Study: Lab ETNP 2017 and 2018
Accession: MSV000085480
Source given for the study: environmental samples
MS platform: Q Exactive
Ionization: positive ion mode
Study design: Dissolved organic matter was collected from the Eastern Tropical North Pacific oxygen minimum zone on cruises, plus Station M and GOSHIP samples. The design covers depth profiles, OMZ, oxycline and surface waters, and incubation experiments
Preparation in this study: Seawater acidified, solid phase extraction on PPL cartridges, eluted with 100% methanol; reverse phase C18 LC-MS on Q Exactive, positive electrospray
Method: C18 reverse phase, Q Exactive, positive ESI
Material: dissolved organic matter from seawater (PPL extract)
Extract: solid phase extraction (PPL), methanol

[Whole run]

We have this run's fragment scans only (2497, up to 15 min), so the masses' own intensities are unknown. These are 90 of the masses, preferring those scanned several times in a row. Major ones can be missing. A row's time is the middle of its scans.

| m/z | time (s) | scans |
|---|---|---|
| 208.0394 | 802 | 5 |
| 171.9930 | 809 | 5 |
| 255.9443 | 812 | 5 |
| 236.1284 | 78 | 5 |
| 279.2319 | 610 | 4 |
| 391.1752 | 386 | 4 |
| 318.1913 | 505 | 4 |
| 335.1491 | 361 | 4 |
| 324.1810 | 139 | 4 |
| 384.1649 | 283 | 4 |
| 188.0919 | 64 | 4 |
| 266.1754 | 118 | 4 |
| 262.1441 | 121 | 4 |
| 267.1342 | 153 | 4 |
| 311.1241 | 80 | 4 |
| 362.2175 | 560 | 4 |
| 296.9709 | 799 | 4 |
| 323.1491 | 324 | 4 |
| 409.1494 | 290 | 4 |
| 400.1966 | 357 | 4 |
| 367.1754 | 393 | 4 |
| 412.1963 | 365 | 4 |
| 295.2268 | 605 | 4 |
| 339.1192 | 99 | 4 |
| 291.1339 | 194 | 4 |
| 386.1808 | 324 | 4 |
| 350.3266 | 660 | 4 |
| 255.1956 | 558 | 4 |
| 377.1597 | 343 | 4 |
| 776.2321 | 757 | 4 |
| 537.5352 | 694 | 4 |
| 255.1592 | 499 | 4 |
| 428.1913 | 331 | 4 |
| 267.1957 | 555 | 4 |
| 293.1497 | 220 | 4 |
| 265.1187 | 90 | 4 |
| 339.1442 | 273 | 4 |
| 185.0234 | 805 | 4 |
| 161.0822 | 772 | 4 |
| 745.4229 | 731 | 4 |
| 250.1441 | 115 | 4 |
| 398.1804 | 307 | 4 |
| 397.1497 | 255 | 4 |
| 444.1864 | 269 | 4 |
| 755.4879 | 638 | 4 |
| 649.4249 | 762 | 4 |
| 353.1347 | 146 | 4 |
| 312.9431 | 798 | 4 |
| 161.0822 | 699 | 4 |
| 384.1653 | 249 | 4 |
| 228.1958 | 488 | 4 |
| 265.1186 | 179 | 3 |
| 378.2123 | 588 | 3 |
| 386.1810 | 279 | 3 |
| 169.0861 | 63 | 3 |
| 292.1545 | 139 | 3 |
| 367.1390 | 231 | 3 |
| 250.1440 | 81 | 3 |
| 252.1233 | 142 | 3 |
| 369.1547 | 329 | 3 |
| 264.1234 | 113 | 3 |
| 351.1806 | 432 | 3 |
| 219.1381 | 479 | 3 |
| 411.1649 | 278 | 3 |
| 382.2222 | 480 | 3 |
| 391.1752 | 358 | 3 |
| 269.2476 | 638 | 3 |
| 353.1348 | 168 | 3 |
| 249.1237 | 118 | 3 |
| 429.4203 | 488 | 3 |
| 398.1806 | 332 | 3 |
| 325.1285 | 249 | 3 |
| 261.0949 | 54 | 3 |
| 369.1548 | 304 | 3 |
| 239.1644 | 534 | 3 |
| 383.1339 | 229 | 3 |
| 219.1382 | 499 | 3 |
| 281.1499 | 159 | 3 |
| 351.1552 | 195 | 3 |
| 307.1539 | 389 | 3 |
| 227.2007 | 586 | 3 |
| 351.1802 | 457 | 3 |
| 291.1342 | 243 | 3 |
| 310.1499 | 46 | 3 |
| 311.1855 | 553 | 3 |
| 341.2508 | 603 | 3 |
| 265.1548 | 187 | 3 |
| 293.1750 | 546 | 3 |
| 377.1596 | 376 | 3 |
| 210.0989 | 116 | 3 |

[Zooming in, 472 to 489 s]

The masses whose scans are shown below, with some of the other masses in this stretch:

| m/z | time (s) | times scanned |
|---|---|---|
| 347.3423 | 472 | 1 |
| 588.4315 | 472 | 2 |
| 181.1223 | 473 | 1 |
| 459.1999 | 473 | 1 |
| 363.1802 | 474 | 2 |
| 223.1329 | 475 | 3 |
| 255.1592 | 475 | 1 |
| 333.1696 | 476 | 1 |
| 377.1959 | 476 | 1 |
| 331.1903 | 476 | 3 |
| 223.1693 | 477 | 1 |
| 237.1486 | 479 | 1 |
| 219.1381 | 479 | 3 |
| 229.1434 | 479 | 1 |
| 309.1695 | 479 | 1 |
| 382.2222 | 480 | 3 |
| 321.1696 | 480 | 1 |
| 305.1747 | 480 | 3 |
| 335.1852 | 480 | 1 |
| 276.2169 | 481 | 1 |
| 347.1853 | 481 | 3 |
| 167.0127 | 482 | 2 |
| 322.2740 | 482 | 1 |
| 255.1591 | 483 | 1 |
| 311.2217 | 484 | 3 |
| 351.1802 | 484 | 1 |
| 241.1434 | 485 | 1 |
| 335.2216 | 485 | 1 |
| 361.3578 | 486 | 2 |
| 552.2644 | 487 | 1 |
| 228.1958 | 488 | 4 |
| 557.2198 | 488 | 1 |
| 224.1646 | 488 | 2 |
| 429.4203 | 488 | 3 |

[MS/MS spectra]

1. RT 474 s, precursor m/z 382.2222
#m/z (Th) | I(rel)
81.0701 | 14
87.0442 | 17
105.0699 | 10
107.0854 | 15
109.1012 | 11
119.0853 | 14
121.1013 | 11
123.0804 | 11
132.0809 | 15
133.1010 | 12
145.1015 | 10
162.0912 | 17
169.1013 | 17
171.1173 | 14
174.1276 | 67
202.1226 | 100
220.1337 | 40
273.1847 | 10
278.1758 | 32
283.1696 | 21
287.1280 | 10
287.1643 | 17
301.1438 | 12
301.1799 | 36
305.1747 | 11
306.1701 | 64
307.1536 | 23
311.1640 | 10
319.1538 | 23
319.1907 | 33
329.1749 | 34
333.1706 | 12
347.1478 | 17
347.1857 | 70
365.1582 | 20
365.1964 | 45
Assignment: The ion is C20H32NO6+. Estimated probability 0.99.
Peak formulas, by exact mass:
365.1964 C20H29O6+ loss of NH3
347.1857 C20H27O5+ loss of H2O + NH3
333.1706 C19H25O5+
329.1749 C20H25O4+ loss of 2 H2O + NH3
319.1907 C19H27O4+ loss of CH5NO2
319.1538 C18H23O5+
311.1640 C20H23O3+
307.1536 C17H23O5+ loss of C3H9NO
306.1701 C17H24NO4+ loss of C3H8O2
305.1747 C18H25O4+ loss of C2H7NO2
301.1799 C19H25O3+
301.1438 C18H21O4+
287.1643 C18H23O3+
287.1280 C17H19O4+
283.1696 C19H23O2+
278.1758 C16H24NO3+ loss of C4H8O3
273.1847 C18H25O2+ loss of C2H7NO4
220.1337 C13H18NO2+ loss of C7H14O4
202.1226 C13H16NO+ loss of C7H16O5
174.1276 C12H16N+
171.1173 C13H15+
169.1013 C13H13+
162.0912 C10H12NO+
145.1015 C11H13+
133.1010 C10H13+
119.0853 C9H11+
109.1012 C8H13+
107.0854 C8H11+
105.0699 C8H9+
87.0442 C4H7O2+
81.0701 C6H9+

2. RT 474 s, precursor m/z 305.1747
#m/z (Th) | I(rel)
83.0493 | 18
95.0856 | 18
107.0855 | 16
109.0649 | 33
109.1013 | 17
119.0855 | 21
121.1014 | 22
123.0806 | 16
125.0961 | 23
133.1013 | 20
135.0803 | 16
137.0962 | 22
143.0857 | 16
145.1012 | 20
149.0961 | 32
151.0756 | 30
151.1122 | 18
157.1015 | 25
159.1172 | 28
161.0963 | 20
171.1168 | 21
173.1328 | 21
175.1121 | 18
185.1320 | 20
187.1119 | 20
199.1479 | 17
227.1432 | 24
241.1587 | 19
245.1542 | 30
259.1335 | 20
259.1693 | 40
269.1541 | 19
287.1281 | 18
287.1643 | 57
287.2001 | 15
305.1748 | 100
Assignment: The ion is C18H25O4+. Estimated probability 1.00.
Peak formulas, by exact mass:
305.1748 C18H25O4+ precursor
287.1643 C18H23O3+ loss of H2O
269.1541 C18H21O2+ loss of 2 H2O
259.1693 C17H23O2+ loss of CH2O2
259.1335 C16H19O3+ loss of C2H6O
245.1542 C16H21O2+ loss of C2H4O2
241.1587 C17H21O+ loss of CH2O2 + H2O
227.1432 C16H19O+ loss of C2H6O3
199.1479 C15H19+ loss of C3H6O4
187.1119 C13H15O+ loss of C5H10O3
185.1320 C14H17+ loss of C4H8O4
175.1121 C12H15O+ loss of C6H10O3
173.1328 C13H17+ loss of C5H8O4
171.1168 C13H15+ loss of C5H10O4
161.0963 C11H13O+ loss of C7H12O3
159.1172 C12H15+ loss of C6H10O4
157.1015 C12H13+ loss of C6H12O4
151.1122 C10H15O+ loss of C8H10O3
151.0756 C9H11O2+ loss of C9H14O2
149.0961 C10H13O+ loss of C8H12O3
145.1012 C11H13+ loss of C7H12O4
143.0857 C11H11+ loss of C7H14O4
137.0962 C9H13O+ loss of C9H12O3
135.0803 C9H11O+ loss of C9H14O3
133.1013 C10H13+ loss of C8H12O4
125.0961 C8H13O+ loss of C10H12O3
119.0855 C9H11+ loss of C9H14O4
109.1013 C8H13+ loss of C10H12O4
109.0649 C7H9O+ loss of C11H16O3
107.0855 C8H11+ loss of C10H14O4
95.0856 C7H11+
83.0493 C5H7O+

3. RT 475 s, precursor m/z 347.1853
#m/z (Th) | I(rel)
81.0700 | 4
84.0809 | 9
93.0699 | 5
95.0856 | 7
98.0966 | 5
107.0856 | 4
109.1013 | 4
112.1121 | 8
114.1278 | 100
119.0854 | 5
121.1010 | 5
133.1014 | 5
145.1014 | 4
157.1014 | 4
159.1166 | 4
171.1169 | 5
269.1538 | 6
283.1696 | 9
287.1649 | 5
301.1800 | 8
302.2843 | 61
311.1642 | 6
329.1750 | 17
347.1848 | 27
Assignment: The ion is C20H27O5+. Much of the strong signal is not assigned to this ion.

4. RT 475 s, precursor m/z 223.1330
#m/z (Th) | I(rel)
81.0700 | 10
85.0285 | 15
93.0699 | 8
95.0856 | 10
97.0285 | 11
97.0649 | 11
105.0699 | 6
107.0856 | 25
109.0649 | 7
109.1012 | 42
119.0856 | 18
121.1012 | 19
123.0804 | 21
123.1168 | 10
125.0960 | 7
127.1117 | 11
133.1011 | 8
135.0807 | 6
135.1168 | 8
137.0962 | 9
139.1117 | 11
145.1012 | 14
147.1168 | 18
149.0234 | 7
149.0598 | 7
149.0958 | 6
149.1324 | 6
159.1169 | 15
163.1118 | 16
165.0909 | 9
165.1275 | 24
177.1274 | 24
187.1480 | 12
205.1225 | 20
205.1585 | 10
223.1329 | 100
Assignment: The ion is C13H19O3+. Estimated probability 1.00.
Peak formulas, by exact mass:
223.1329 C13H19O3+ precursor
205.1225 C13H17O2+ loss of H2O
177.1274 C12H17O+ loss of CH2O2
165.1275 C11H17O+ loss of C2H2O2
165.0909 C10H13O2+ loss of C3H6O
163.1118 C11H15O+ loss of C2H4O2
159.1169 C12H15+ loss of CH2O2 + H2O
149.1324 C11H17+ loss of C2H2O3
149.0958 C10H13O+ loss of C3H6O2
149.0598 C9H9O2+ loss of C4H10O
147.1168 C11H15+ loss of C2H4O3
145.1012 C11H13+ loss of C2H6O3
139.1117 C9H15O+ loss of C4H4O2
137.0962 C9H13O+ loss of C4H6O2
135.1168 C10H15+ loss of C3H4O3
135.0807 C9H11O+ loss of C4H8O2
133.1011 C10H13+ loss of C3H6O3
127.1117 C8H15O+ loss of C5H4O2
125.0960 C8H13O+ loss of C5H6O2
123.1168 C9H15+ loss of C4H4O3
119.0856 C9H11+ loss of C4H8O3
109.1012 C8H13+ loss of C5H6O3
109.0649 C7H9O+ loss of C6H10O2
107.0856 C8H11+ loss of C5H8O3
105.0699 C8H9+ loss of C5H10O3
97.0649 C6H9O+ loss of C7H10O2
97.0285 C5H5O2+ loss of C8H14O
95.0856 C7H11+ loss of C6H8O3
93.0699 C7H9+ loss of C6H10O3
85.0285 C4H5O2+ loss of C9H14O
81.0700 C6H9+ loss of C7H10O3

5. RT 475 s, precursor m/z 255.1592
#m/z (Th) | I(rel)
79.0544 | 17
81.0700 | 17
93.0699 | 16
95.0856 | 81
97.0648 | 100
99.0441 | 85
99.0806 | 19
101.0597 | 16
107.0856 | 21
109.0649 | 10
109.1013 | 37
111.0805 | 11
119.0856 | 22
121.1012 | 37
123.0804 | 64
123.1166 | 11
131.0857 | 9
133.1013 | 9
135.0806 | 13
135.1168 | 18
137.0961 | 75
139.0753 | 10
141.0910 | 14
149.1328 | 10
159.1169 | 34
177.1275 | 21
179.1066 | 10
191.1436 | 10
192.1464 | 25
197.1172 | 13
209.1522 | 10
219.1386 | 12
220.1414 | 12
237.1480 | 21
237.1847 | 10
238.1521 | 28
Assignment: The ion is C14H23O4+. Estimated probability 0.99.
Peak formulas, by exact mass:
237.1480 C14H21O3+ loss of H2O
219.1386 C14H19O2+ loss of 2 H2O
197.1172 C11H17O3+ loss of C3H6O
191.1436 C13H19O+ loss of CH2O2 + H2O
179.1066 C11H15O2+ loss of C3H8O2
177.1275 C12H17O+ loss of C2H6O3
159.1169 C12H15+
149.1328 C11H17+ loss of C3H6O4
141.0910 C8H13O2+ loss of C6H10O2
139.0753 C8H11O2+ loss of C6H12O2
137.0961 C9H13O+ loss of C5H10O3
135.1168 C10H15+ loss of C4H8O4
135.0806 C9H11O+ loss of C5H12O3
133.1013 C10H13+ loss of C4H10O4
131.0857 C10H11+
123.1166 C9H15+ loss of C5H8O4
119.0856 C9H11+ loss of C5H12O4
111.0805 C7H11O+ loss of C7H12O3
109.1013 C8H13+ loss of C6H10O4
109.0649 C7H9O+ loss of C7H14O3
107.0856 C8H11+ loss of C6H12O4
101.0597 C5H9O2+ loss of C9H14O2
99.0806 C6H11O+ loss of C8H12O3
99.0441 C5H7O2+ loss of C9H16O2
97.0648 C6H9O+ loss of C8H14O3
95.0856 C7H11+ loss of C7H12O4
93.0699 C7H9+ loss of C7H14O4
81.0700 C6H9+ loss of C8H14O4
79.0544 C6H7+ loss of C8H16O4

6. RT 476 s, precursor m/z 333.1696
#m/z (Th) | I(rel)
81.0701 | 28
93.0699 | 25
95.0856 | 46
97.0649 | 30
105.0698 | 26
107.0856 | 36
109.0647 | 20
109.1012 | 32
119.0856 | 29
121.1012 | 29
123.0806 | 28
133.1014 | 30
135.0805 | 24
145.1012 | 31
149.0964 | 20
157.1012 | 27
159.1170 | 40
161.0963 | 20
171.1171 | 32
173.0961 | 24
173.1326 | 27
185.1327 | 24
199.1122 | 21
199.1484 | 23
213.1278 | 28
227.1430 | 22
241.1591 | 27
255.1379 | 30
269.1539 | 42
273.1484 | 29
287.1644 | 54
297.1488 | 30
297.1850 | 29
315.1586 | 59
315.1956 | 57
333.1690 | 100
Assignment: The ion is C19H25O5+. Estimated probability 1.00.
Peak formulas, by exact mass:
333.1690 C19H25O5+ precursor
315.1586 C19H23O4+ loss of H2O
297.1488 C19H21O3+ loss of 2 H2O
287.1644 C18H23O3+ loss of CH2O2
273.1484 C17H21O3+ loss of C2H4O2
269.1539 C18H21O2+ loss of CH2O2 + H2O
255.1379 C17H19O2+ loss of C2H6O3
241.1591 C17H21O+ loss of C2H4O4
227.1430 C16H19O+ loss of C3H6O4
213.1278 C15H17O+ loss of C4H8O4
199.1484 C15H19+ loss of C4H6O5
199.1122 C14H15O+ loss of C5H10O4
185.1327 C14H17+ loss of C5H8O5
173.1326 C13H17+ loss of C6H8O5
173.0961 C12H13O+ loss of C7H12O4
171.1171 C13H15+ loss of C6H10O5
161.0963 C11H13O+ loss of C8H12O4
159.1170 C12H15+ loss of C7H10O5
157.1012 C12H13+ loss of C7H12O5
149.0964 C10H13O+ loss of C9H12O4
145.1012 C11H13+ loss of C8H12O5
135.0805 C9H11O+ loss of C10H14O4
133.1014 C10H13+
119.0856 C9H11+
109.1012 C8H13+
109.0647 C7H9O+
107.0856 C8H11+
105.0698 C8H9+
97.0649 C6H9O+
95.0856 C7H11+
93.0699 C7H9+
81.0701 C6H9+

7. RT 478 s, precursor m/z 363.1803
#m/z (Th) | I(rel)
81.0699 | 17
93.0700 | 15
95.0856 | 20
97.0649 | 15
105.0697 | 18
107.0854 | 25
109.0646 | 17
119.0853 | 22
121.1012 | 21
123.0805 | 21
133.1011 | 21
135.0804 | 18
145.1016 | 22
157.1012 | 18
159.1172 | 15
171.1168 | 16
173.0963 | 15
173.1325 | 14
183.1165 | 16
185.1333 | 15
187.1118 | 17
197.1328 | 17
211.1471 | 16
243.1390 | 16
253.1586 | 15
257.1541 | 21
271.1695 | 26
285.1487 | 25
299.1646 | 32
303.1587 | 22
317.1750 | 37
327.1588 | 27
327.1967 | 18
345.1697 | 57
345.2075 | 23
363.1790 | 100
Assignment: Ion C20H27O6+, likely [M+H]+ of C20H26O6; structure open. Estimated probability 0.92.
Peak formulas, by exact mass:
363.1790 C20H27O6+ precursor
345.1697 C20H25O5+ loss of H2O
327.1588 C20H23O4+ loss of 2 H2O
317.1750 C19H25O4+ loss of CH2O2
303.1587 C18H23O4+ loss of C2H4O2
299.1646 C19H23O3+ loss of CH2O2 + H2O
285.1487 C18H21O3+ loss of C2H6O3
271.1695 C18H23O2+ loss of C2H4O4
257.1541 C17H21O2+ loss of C3H6O4
253.1586 C18H21O+ loss of C2H6O5
243.1390 C16H19O2+ loss of C4H8O4
197.1328 C15H17+ loss of C5H10O6
187.1118 C13H15O+ loss of C7H12O5
185.1333 C14H17+ loss of C6H10O6
183.1165 C14H15+ loss of C6H12O6
173.1325 C13H17+ loss of C7H10O6
173.0963 C12H13O+ loss of C8H14O5
171.1168 C13H15+ loss of C7H12O6
159.1172 C12H15+
157.1012 C12H13+
145.1016 C11H13+
135.0804 C9H11O+
133.1011 C10H13+
119.0853 C9H11+
109.0646 C7H9O+
107.0854 C8H11+
105.0697 C8H9+
97.0649 C6H9O+
95.0856 C7H11+
93.0700 C7H9+
81.0699 C6H9+

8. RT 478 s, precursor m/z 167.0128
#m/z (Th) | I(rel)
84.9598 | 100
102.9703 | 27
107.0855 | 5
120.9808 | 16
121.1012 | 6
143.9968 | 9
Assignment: Reads as inorganic or metal-containing ion. Estimated probability 0.80.

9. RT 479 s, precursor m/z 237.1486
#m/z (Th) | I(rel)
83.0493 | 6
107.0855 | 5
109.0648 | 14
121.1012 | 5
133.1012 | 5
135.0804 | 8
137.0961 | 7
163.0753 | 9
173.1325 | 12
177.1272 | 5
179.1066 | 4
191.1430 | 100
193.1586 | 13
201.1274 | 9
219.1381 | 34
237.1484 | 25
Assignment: The ion is C14H21O3+. Estimated probability 1.00.
Peak formulas, by exact mass:
237.1484 C14H21O3+ precursor
219.1381 C14H19O2+ loss of H2O
201.1274 C14H17O+ loss of 2 H2O
193.1586 C13H21O+ loss of CO2
191.1430 C13H19O+ loss of CH2O2
179.1066 C11H15O2+ loss of C3H6O
177.1272 C12H17O+ loss of C2H4O2
173.1325 C13H17+ loss of CH2O2 + H2O
163.0753 C10H11O2+ loss of C4H10O
137.0961 C9H13O+ loss of C5H8O2
135.0804 C9H11O+ loss of C5H10O2
133.1012 C10H13+ loss of C4H8O3
109.0648 C7H9O+ loss of C7H12O2
107.0855 C8H11+ loss of C6H10O3
83.0493 C5H7O+ loss of C9H14O2

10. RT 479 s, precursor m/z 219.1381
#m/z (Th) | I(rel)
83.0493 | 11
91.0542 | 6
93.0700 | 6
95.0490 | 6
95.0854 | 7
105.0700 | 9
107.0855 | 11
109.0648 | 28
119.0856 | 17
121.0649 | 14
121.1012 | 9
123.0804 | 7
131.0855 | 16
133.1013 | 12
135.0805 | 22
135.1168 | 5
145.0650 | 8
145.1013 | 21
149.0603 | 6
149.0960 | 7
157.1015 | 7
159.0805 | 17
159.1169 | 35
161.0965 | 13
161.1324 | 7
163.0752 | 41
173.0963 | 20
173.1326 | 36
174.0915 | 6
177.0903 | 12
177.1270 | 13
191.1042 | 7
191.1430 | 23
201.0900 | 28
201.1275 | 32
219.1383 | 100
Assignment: The ion is C14H19O2+. Estimated probability 1.00.
Peak formulas, by exact mass:
219.1383 C14H19O2+ precursor
201.1275 C14H17O+ loss of H2O
191.1430 C13H19O+ loss of CO
177.1270 C12H17O+ loss of C2H2O
177.0903 C11H13O2+ loss of C3H6
173.1326 C13H17+ loss of CH2O2
173.0963 C12H13O+ loss of C2H6O
163.0752 C10H11O2+ loss of C4H8
161.1324 C12H17+ loss of C2H2O2
161.0965 C11H13O+ loss of C3H6O
159.1169 C12H15+ loss of C2H4O2
159.0805 C11H11O+ loss of C3H8O
157.1015 C12H13+ loss of C2H6O2
149.0960 C10H13O+ loss of C4H6O
149.0603 C9H9O2+ loss of C5H10
145.1013 C11H13+ loss of C3H6O2
145.0650 C10H9O+ loss of C4H10O
135.1168 C10H15+ loss of C4H4O2
135.0805 C9H11O+ loss of C5H8O
133.1013 C10H13+ loss of C4H6O2
131.0855 C10H11+ loss of C4H8O2
121.0649 C8H9O+ loss of C6H10O
119.0856 C9H11+ loss of C5H8O2
109.0648 C7H9O+ loss of C7H10O
107.0855 C8H11+ loss of C6H8O2
105.0700 C8H9+ loss of C6H10O2
95.0854 C7H11+ loss of C7H8O2
95.0490 C6H7O+ loss of C8H12O
93.0700 C7H9+ loss of C7H10O2
91.0542 C7H7+ loss of C7H12O2
83.0493 C5H7O+ loss of C9H12O

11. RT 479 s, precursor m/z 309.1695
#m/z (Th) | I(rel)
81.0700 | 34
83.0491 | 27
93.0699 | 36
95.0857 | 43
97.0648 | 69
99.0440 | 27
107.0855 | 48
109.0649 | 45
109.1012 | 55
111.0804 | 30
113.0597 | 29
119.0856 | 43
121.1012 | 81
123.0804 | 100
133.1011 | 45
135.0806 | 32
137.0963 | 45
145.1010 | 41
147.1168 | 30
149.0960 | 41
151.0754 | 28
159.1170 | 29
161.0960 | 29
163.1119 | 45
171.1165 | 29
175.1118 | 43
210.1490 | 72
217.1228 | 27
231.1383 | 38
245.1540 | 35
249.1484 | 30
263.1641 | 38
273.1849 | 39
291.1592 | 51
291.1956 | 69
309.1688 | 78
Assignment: Tentative composition C17H25O5+. Estimated probability 0.76.
Peak formulas, by exact mass:
309.1688 C17H25O5+ precursor
291.1592 C17H23O4+ loss of H2O
263.1641 C16H23O3+ loss of CH2O2
249.1484 C15H21O3+ loss of C2H4O2
245.1540 C16H21O2+ loss of CH2O2 + H2O
231.1383 C15H19O2+ loss of C2H6O3
217.1228 C14H17O2+ loss of C3H8O3
175.1118 C12H15O+ loss of C5H10O4
171.1165 C13H15+ loss of C4H10O5
163.1119 C11H15O+ loss of C6H10O4
161.0960 C11H13O+ loss of C6H12O4
159.1170 C12H15+ loss of C5H10O5
151.0754 C9H11O2+ loss of C8H14O3
149.0960 C10H13O+ loss of C7H12O4
147.1168 C11H15+ loss of C6H10O5
145.1010 C11H13+ loss of C6H12O5
137.0963 C9H13O+ loss of C8H12O4
135.0806 C9H11O+ loss of C8H14O4
133.1011 C10H13+ loss of C7H12O5
119.0856 C9H11+ loss of C8H14O5
113.0597 C6H9O2+ loss of C11H16O3
111.0804 C7H11O+ loss of C10H14O4
109.1012 C8H13+
109.0649 C7H9O+
107.0855 C8H11+
99.0440 C5H7O2+
97.0648 C6H9O+
95.0857 C7H11+
93.0699 C7H9+
83.0491 C5H7O+
81.0700 C6H9+

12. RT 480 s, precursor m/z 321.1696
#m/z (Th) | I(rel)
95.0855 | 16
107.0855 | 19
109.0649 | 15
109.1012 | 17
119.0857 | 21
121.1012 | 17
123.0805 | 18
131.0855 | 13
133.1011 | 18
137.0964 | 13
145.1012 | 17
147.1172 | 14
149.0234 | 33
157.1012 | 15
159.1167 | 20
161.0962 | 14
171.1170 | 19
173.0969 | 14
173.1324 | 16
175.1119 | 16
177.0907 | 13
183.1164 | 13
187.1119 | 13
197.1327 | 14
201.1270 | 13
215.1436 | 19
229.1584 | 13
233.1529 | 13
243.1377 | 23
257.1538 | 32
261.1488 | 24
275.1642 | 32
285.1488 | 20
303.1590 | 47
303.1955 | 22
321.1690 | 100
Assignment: Ion C18H25O5+, likely [M+H]+ of C18H24O5; structure open. Estimated probability 0.90.
Peak formulas, by exact mass:
321.1690 C18H25O5+ precursor
303.1590 C18H23O4+ loss of H2O
285.1488 C18H21O3+ loss of 2 H2O
275.1642 C17H23O3+ loss of CH2O2
261.1488 C16H21O3+ loss of C2H4O2
257.1538 C17H21O2+ loss of CH2O2 + H2O
243.1377 C16H19O2+ loss of C2H6O3
233.1529 C15H21O2+ loss of C3H4O3
229.1584 C16H21O+ loss of C2H4O4
215.1436 C15H19O+ loss of C3H6O4
201.1270 C14H17O+ loss of C4H8O4
197.1327 C15H17+ loss of C3H8O5
187.1119 C13H15O+ loss of C5H10O4
183.1164 C14H15+ loss of C4H10O5
177.0907 C11H13O2+ loss of C7H12O3
175.1119 C12H15O+ loss of C6H10O4
173.1324 C13H17+ loss of C5H8O5
173.0969 C12H13O+ loss of C6H12O4
171.1170 C13H15+ loss of C5H10O5
161.0962 C11H13O+ loss of C7H12O4
159.1167 C12H15+ loss of C6H10O5
157.1012 C12H13+ loss of C6H12O5
149.0234 C8H5O3+ loss of C10H20O2
147.1172 C11H15+ loss of C7H10O5
145.1012 C11H13+ loss of C7H12O5
137.0964 C9H13O+ loss of C9H12O4
133.1011 C10H13+ loss of C8H12O5
131.0855 C10H11+ loss of C8H14O5
119.0857 C9H11+
109.1012 C8H13+
109.0649 C7H9O+
107.0855 C8H11+
95.0855 C7H11+

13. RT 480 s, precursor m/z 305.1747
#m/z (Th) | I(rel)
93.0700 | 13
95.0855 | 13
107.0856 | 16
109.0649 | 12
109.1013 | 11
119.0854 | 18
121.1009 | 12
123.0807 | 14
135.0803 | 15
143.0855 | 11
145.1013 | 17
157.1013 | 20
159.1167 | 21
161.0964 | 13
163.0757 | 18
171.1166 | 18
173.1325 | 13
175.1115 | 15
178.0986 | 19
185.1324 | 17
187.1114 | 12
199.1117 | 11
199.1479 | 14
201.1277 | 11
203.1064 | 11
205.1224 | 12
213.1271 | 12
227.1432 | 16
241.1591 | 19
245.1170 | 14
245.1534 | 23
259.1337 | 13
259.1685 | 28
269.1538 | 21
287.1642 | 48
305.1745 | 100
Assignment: The ion is C18H25O4+. Estimated probability 1.00.
Peak formulas, by exact mass:
305.1745 C18H25O4+ precursor
287.1642 C18H23O3+ loss of H2O
269.1538 C18H21O2+ loss of 2 H2O
259.1685 C17H23O2+ loss of CH2O2
259.1337 C16H19O3+ loss of C2H6O
245.1534 C16H21O2+ loss of C2H4O2
245.1170 C15H17O3+ loss of C3H8O
241.1591 C17H21O+ loss of CH2O2 + H2O
227.1432 C16H19O+ loss of C2H6O3
213.1271 C15H17O+ loss of C3H8O3
205.1224 C13H17O2+ loss of C5H8O2
203.1064 C13H15O2+ loss of C5H10O2
201.1277 C14H17O+ loss of C4H8O3
199.1479 C15H19+ loss of C3H6O4
199.1117 C14H15O+ loss of C4H10O3
187.1114 C13H15O+ loss of C5H10O3
185.1324 C14H17+ loss of C4H8O4
178.0986 C11H14O2+•
175.1115 C12H15O+ loss of C6H10O3
173.1325 C13H17+ loss of C5H8O4
171.1166 C13H15+ loss of C5H10O4
163.0757 C10H11O2+ loss of C8H14O2
161.0964 C11H13O+ loss of C7H12O3
159.1167 C12H15+ loss of C6H10O4
157.1013 C12H13+ loss of C6H12O4
145.1013 C11H13+ loss of C7H12O4
143.0855 C11H11+ loss of C7H14O4
135.0803 C9H11O+ loss of C9H14O3
119.0854 C9H11+ loss of C9H14O4
109.1013 C8H13+ loss of C10H12O4
109.0649 C7H9O+ loss of C11H16O3
107.0856 C8H11+ loss of C10H14O4
95.0855 C7H11+
93.0700 C7H9+

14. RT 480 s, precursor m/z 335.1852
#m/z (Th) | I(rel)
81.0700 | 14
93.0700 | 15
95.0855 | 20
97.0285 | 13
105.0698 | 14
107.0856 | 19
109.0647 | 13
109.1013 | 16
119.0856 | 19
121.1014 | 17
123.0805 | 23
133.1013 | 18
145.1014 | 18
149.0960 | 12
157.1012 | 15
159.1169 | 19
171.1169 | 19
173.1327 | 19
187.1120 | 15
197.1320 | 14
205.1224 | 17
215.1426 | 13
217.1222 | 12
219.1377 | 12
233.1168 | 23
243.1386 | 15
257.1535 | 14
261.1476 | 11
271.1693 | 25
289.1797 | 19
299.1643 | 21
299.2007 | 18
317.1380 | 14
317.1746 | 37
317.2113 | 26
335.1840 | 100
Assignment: The ion is C19H27O5+. Estimated probability 1.00.
Peak formulas, by exact mass:
335.1840 C19H27O5+ precursor
317.1746 C19H25O4+ loss of H2O
299.1643 C19H23O3+ loss of 2 H2O
289.1797 C18H25O3+ loss of CH2O2
271.1693 C18H23O2+ loss of CH2O2 + H2O
257.1535 C17H21O2+ loss of C2H6O3
243.1386 C16H19O2+ loss of C3H8O3
233.1168 C14H17O3+ loss of C5H10O2
219.1377 C14H19O2+ loss of C5H8O3
217.1222 C14H17O2+ loss of C5H10O3
215.1426 C15H19O+ loss of C4H8O4
205.1224 C13H17O2+ loss of C6H10O3
197.1320 C15H17+ loss of C4H10O5
187.1120 C13H15O+ loss of C6H12O4
173.1327 C13H17+ loss of C6H10O5
171.1169 C13H15+ loss of C6H12O5
159.1169 C12H15+ loss of C7H12O5
157.1012 C12H13+ loss of C7H14O5
149.0960 C10H13O+ loss of C9H14O4
145.1014 C11H13+ loss of C8H14O5
133.1013 C10H13+
119.0856 C9H11+
109.1013 C8H13+
109.0647 C7H9O+
107.0856 C8H11+
105.0698 C8H9+
97.0285 C5H5O2+
95.0855 C7H11+
93.0700 C7H9+
81.0700 C6H9+

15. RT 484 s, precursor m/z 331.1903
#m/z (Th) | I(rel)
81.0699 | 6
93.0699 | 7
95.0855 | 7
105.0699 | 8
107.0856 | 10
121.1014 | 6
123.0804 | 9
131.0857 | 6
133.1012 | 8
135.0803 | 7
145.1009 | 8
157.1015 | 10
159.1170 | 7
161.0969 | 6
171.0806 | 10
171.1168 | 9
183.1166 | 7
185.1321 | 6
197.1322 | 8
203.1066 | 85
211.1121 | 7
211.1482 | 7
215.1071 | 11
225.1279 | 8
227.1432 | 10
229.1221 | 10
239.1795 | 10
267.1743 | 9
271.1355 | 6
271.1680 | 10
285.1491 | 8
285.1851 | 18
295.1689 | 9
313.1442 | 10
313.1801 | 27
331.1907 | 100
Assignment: The ion is C20H27O4+. Estimated probability 0.99.
Peak formulas, by exact mass:
331.1907 C20H27O4+ precursor
313.1801 C20H25O3+ loss of H2O
295.1689 C20H23O2+ loss of 2 H2O
285.1851 C19H25O2+ loss of CH2O2
285.1491 C18H21O3+ loss of C2H6O
267.1743 C19H23O+ loss of CH2O2 + H2O
239.1795 C18H23+ loss of C2H4O4
229.1221 C15H17O2+ loss of C5H10O2
227.1432 C16H19O+ loss of C4H8O3
225.1279 C16H17O+ loss of C4H10O3
215.1071 C14H15O2+ loss of C6H12O2
211.1482 C16H19+ loss of C4H8O4
211.1121 C15H15O+ loss of C5H12O3
203.1066 C13H15O2+ loss of C7H12O2
197.1322 C15H17+ loss of C5H10O4
185.1321 C14H17+ loss of C6H10O4
183.1166 C14H15+ loss of C6H12O4
171.1168 C13H15+ loss of C7H12O4
171.0806 C12H11O+ loss of C8H16O3
161.0969 C11H13O+ loss of C9H14O3
159.1170 C12H15+ loss of C8H12O4
157.1015 C12H13+ loss of C8H14O4
145.1009 C11H13+ loss of C9H14O4
135.0803 C9H11O+ loss of C11H16O3
133.1012 C10H13+ loss of C10H14O4
131.0857 C10H11+
107.0856 C8H11+
105.0699 C8H9+
95.0855 C7H11+
93.0699 C7H9+
81.0699 C6H9+

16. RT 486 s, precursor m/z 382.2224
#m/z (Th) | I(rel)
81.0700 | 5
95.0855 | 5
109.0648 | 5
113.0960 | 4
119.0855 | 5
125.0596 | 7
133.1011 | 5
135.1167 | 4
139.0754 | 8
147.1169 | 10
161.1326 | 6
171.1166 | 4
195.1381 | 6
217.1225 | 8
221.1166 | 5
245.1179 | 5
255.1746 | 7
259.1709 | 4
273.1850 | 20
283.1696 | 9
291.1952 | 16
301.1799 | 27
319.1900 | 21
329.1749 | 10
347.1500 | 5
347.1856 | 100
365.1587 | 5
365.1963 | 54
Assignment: Ion C20H32NO6+, likely [M+NH4]+ of C20H28O6; structure open. Estimated probability 0.99.
Peak formulas, by exact mass:
365.1963 C20H29O6+ loss of NH3
347.1856 C20H27O5+ loss of H2O + NH3
329.1749 C20H25O4+ loss of 2 H2O + NH3
319.1900 C19H27O4+ loss of CH5NO2
301.1799 C19H25O3+
291.1952 C18H27O3+ loss of C2H5NO3
283.1696 C19H23O2+
273.1850 C18H25O2+ loss of C2H7NO4
255.1746 C18H23O+
221.1166 C13H17O3+ loss of C7H15NO3
217.1225 C14H17O2+ loss of C6H15NO4
195.1381 C12H19O2+ loss of C8H13NO4
171.1166 C13H15+
161.1326 C12H17+
147.1169 C11H15+
139.0754 C8H11O2+
135.1167 C10H15+
133.1011 C10H13+
125.0596 C7H9O2+
119.0855 C9H11+
113.0960 C7H13O+
109.0648 C7H9O+
95.0855 C7H11+
81.0700 C6H9+

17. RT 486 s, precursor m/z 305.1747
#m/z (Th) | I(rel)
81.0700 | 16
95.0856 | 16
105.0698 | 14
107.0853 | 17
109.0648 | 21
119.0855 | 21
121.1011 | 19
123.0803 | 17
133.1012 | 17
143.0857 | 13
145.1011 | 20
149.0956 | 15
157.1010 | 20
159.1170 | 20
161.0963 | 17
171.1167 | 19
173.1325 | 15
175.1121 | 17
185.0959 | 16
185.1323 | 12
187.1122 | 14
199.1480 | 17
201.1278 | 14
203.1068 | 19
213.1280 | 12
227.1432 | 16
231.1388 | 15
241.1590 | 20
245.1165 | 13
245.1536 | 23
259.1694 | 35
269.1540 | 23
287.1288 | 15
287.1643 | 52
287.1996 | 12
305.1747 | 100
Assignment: The ion is C18H25O4+. Estimated probability 1.00.
Peak formulas, by exact mass:
305.1747 C18H25O4+ precursor
287.1643 C18H23O3+ loss of H2O
269.1540 C18H21O2+ loss of 2 H2O
259.1694 C17H23O2+ loss of CH2O2
245.1536 C16H21O2+ loss of C2H4O2
245.1165 C15H17O3+ loss of C3H8O
241.1590 C17H21O+ loss of CH2O2 + H2O
231.1388 C15H19O2+ loss of C3H6O2
227.1432 C16H19O+ loss of C2H6O3
213.1280 C15H17O+ loss of C3H8O3
203.1068 C13H15O2+ loss of C5H10O2
201.1278 C14H17O+ loss of C4H8O3
199.1480 C15H19+ loss of C3H6O4
187.1122 C13H15O+ loss of C5H10O3
185.1323 C14H17+ loss of C4H8O4
185.0959 C13H13O+ loss of C5H12O3
175.1121 C12H15O+ loss of C6H10O3
173.1325 C13H17+ loss of C5H8O4
171.1167 C13H15+ loss of C5H10O4
161.0963 C11H13O+ loss of C7H12O3
159.1170 C12H15+ loss of C6H10O4
157.1010 C12H13+ loss of C6H12O4
149.0956 C10H13O+ loss of C8H12O3
145.1011 C11H13+ loss of C7H12O4
143.0857 C11H11+ loss of C7H14O4
133.1012 C10H13+ loss of C8H12O4
119.0855 C9H11+ loss of C9H14O4
109.0648 C7H9O+ loss of C11H16O3
107.0853 C8H11+ loss of C10H14O4
105.0698 C8H9+
95.0856 C7H11+
81.0700 C6H9+

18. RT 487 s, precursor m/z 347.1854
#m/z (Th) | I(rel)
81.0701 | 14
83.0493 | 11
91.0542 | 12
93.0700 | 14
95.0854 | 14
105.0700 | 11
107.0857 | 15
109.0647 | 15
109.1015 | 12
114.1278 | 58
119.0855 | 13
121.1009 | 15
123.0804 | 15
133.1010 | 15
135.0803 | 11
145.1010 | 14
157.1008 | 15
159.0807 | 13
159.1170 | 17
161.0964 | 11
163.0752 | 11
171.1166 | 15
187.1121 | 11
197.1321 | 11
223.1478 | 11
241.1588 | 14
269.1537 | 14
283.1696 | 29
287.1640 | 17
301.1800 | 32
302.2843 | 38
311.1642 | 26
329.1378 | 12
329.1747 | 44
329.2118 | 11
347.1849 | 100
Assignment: The ion is C20H27O5+. Estimated probability 1.00.
Peak formulas, by exact mass:
347.1849 C20H27O5+ precursor
329.1747 C20H25O4+ loss of H2O
311.1642 C20H23O3+ loss of 2 H2O
301.1800 C19H25O3+ loss of CH2O2
287.1640 C18H23O3+ loss of C2H4O2
283.1696 C19H23O2+ loss of CH2O2 + H2O
269.1537 C18H21O2+ loss of C2H6O3
241.1588 C17H21O+ loss of C3H6O4
223.1478 C17H19+ loss of C3H8O5
197.1321 C15H17+ loss of C5H10O5
187.1121 C13H15O+ loss of C7H12O4
171.1166 C13H15+ loss of C7H12O5
163.0752 C10H11O2+ loss of C10H16O3
161.0964 C11H13O+ loss of C9H14O4
159.1170 C12H15+ loss of C8H12O5
159.0807 C11H11O+ loss of C9H16O4
157.1008 C12H13+ loss of C8H14O5
145.1010 C11H13+
135.0803 C9H11O+
133.1010 C10H13+
119.0855 C9H11+
109.1015 C8H13+
109.0647 C7H9O+
107.0857 C8H11+
105.0700 C8H9+
95.0854 C7H11+
93.0700 C7H9+
91.0542 C7H7+
83.0493 C5H7O+
81.0701 C6H9+

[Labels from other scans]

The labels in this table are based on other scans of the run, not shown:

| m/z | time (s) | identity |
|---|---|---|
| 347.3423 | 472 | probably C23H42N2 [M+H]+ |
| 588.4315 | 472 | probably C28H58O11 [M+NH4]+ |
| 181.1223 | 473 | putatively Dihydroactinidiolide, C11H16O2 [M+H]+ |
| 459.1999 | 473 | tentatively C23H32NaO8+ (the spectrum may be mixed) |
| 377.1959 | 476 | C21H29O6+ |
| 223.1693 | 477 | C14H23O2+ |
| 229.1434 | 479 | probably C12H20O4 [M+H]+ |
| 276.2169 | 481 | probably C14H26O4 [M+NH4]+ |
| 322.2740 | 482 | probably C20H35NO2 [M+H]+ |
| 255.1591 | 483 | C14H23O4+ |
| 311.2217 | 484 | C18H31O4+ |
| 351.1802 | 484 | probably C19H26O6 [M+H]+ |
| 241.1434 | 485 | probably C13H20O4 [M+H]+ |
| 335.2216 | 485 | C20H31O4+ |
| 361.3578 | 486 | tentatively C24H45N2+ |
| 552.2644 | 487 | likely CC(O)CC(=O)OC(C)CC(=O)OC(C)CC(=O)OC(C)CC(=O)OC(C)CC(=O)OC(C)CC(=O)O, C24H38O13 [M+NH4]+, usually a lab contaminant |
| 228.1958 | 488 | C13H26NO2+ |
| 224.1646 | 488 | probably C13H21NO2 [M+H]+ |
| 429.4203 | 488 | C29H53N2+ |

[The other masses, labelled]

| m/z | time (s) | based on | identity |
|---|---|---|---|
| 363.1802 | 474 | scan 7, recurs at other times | probably C20H26O6 [M+H]+ (perhaps background, or a peak's tail) |
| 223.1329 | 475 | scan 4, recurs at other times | C13H19O3+ (perhaps background, or a peak's tail) |
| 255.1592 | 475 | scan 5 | C14H23O4+ |
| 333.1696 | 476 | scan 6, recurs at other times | C19H25O5+ (perhaps background, or a peak's tail) |
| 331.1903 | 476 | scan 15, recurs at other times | C20H27O4+ (perhaps background, or a peak's tail) |
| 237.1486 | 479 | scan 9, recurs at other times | C14H21O3+ (perhaps background, or a peak's tail) |
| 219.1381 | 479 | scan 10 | C14H19O2+ |
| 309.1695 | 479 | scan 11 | tentatively C17H25O5+ |
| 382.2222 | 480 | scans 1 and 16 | probably C20H28O6 [M+NH4]+ |
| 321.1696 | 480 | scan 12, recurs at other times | probably C18H24O5 [M+H]+ (perhaps background, or a peak's tail) |
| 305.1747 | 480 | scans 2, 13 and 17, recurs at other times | C18H25O4+ (perhaps background, or a peak's tail) |
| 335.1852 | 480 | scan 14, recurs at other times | C19H27O5+ (perhaps background, or a peak's tail) |
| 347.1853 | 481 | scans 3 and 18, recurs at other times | probably C20H27O5+ (the spectrum may be mixed) (perhaps background, or a peak's tail) |
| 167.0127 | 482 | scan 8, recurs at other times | probably an inorganic or metal-containing ion (perhaps background, or a peak's tail) |
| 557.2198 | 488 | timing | probably [M+Na]+ of the molecule that gives 552.2644 (C24H38O13), usually a lab contaminant |

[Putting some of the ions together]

- At 487 s, 2 masses probably come from one molecule, likely CC(O)CC(=O)OC(C)CC(=O)OC(C)CC(=O)OC(C)CC(=O)OC(C)CC(=O)OC(C)CC(=O)O (C24H38O13), usually a lab contaminant: 552.2644 [M+NH4]+ and 557.2198 [M+Na]+.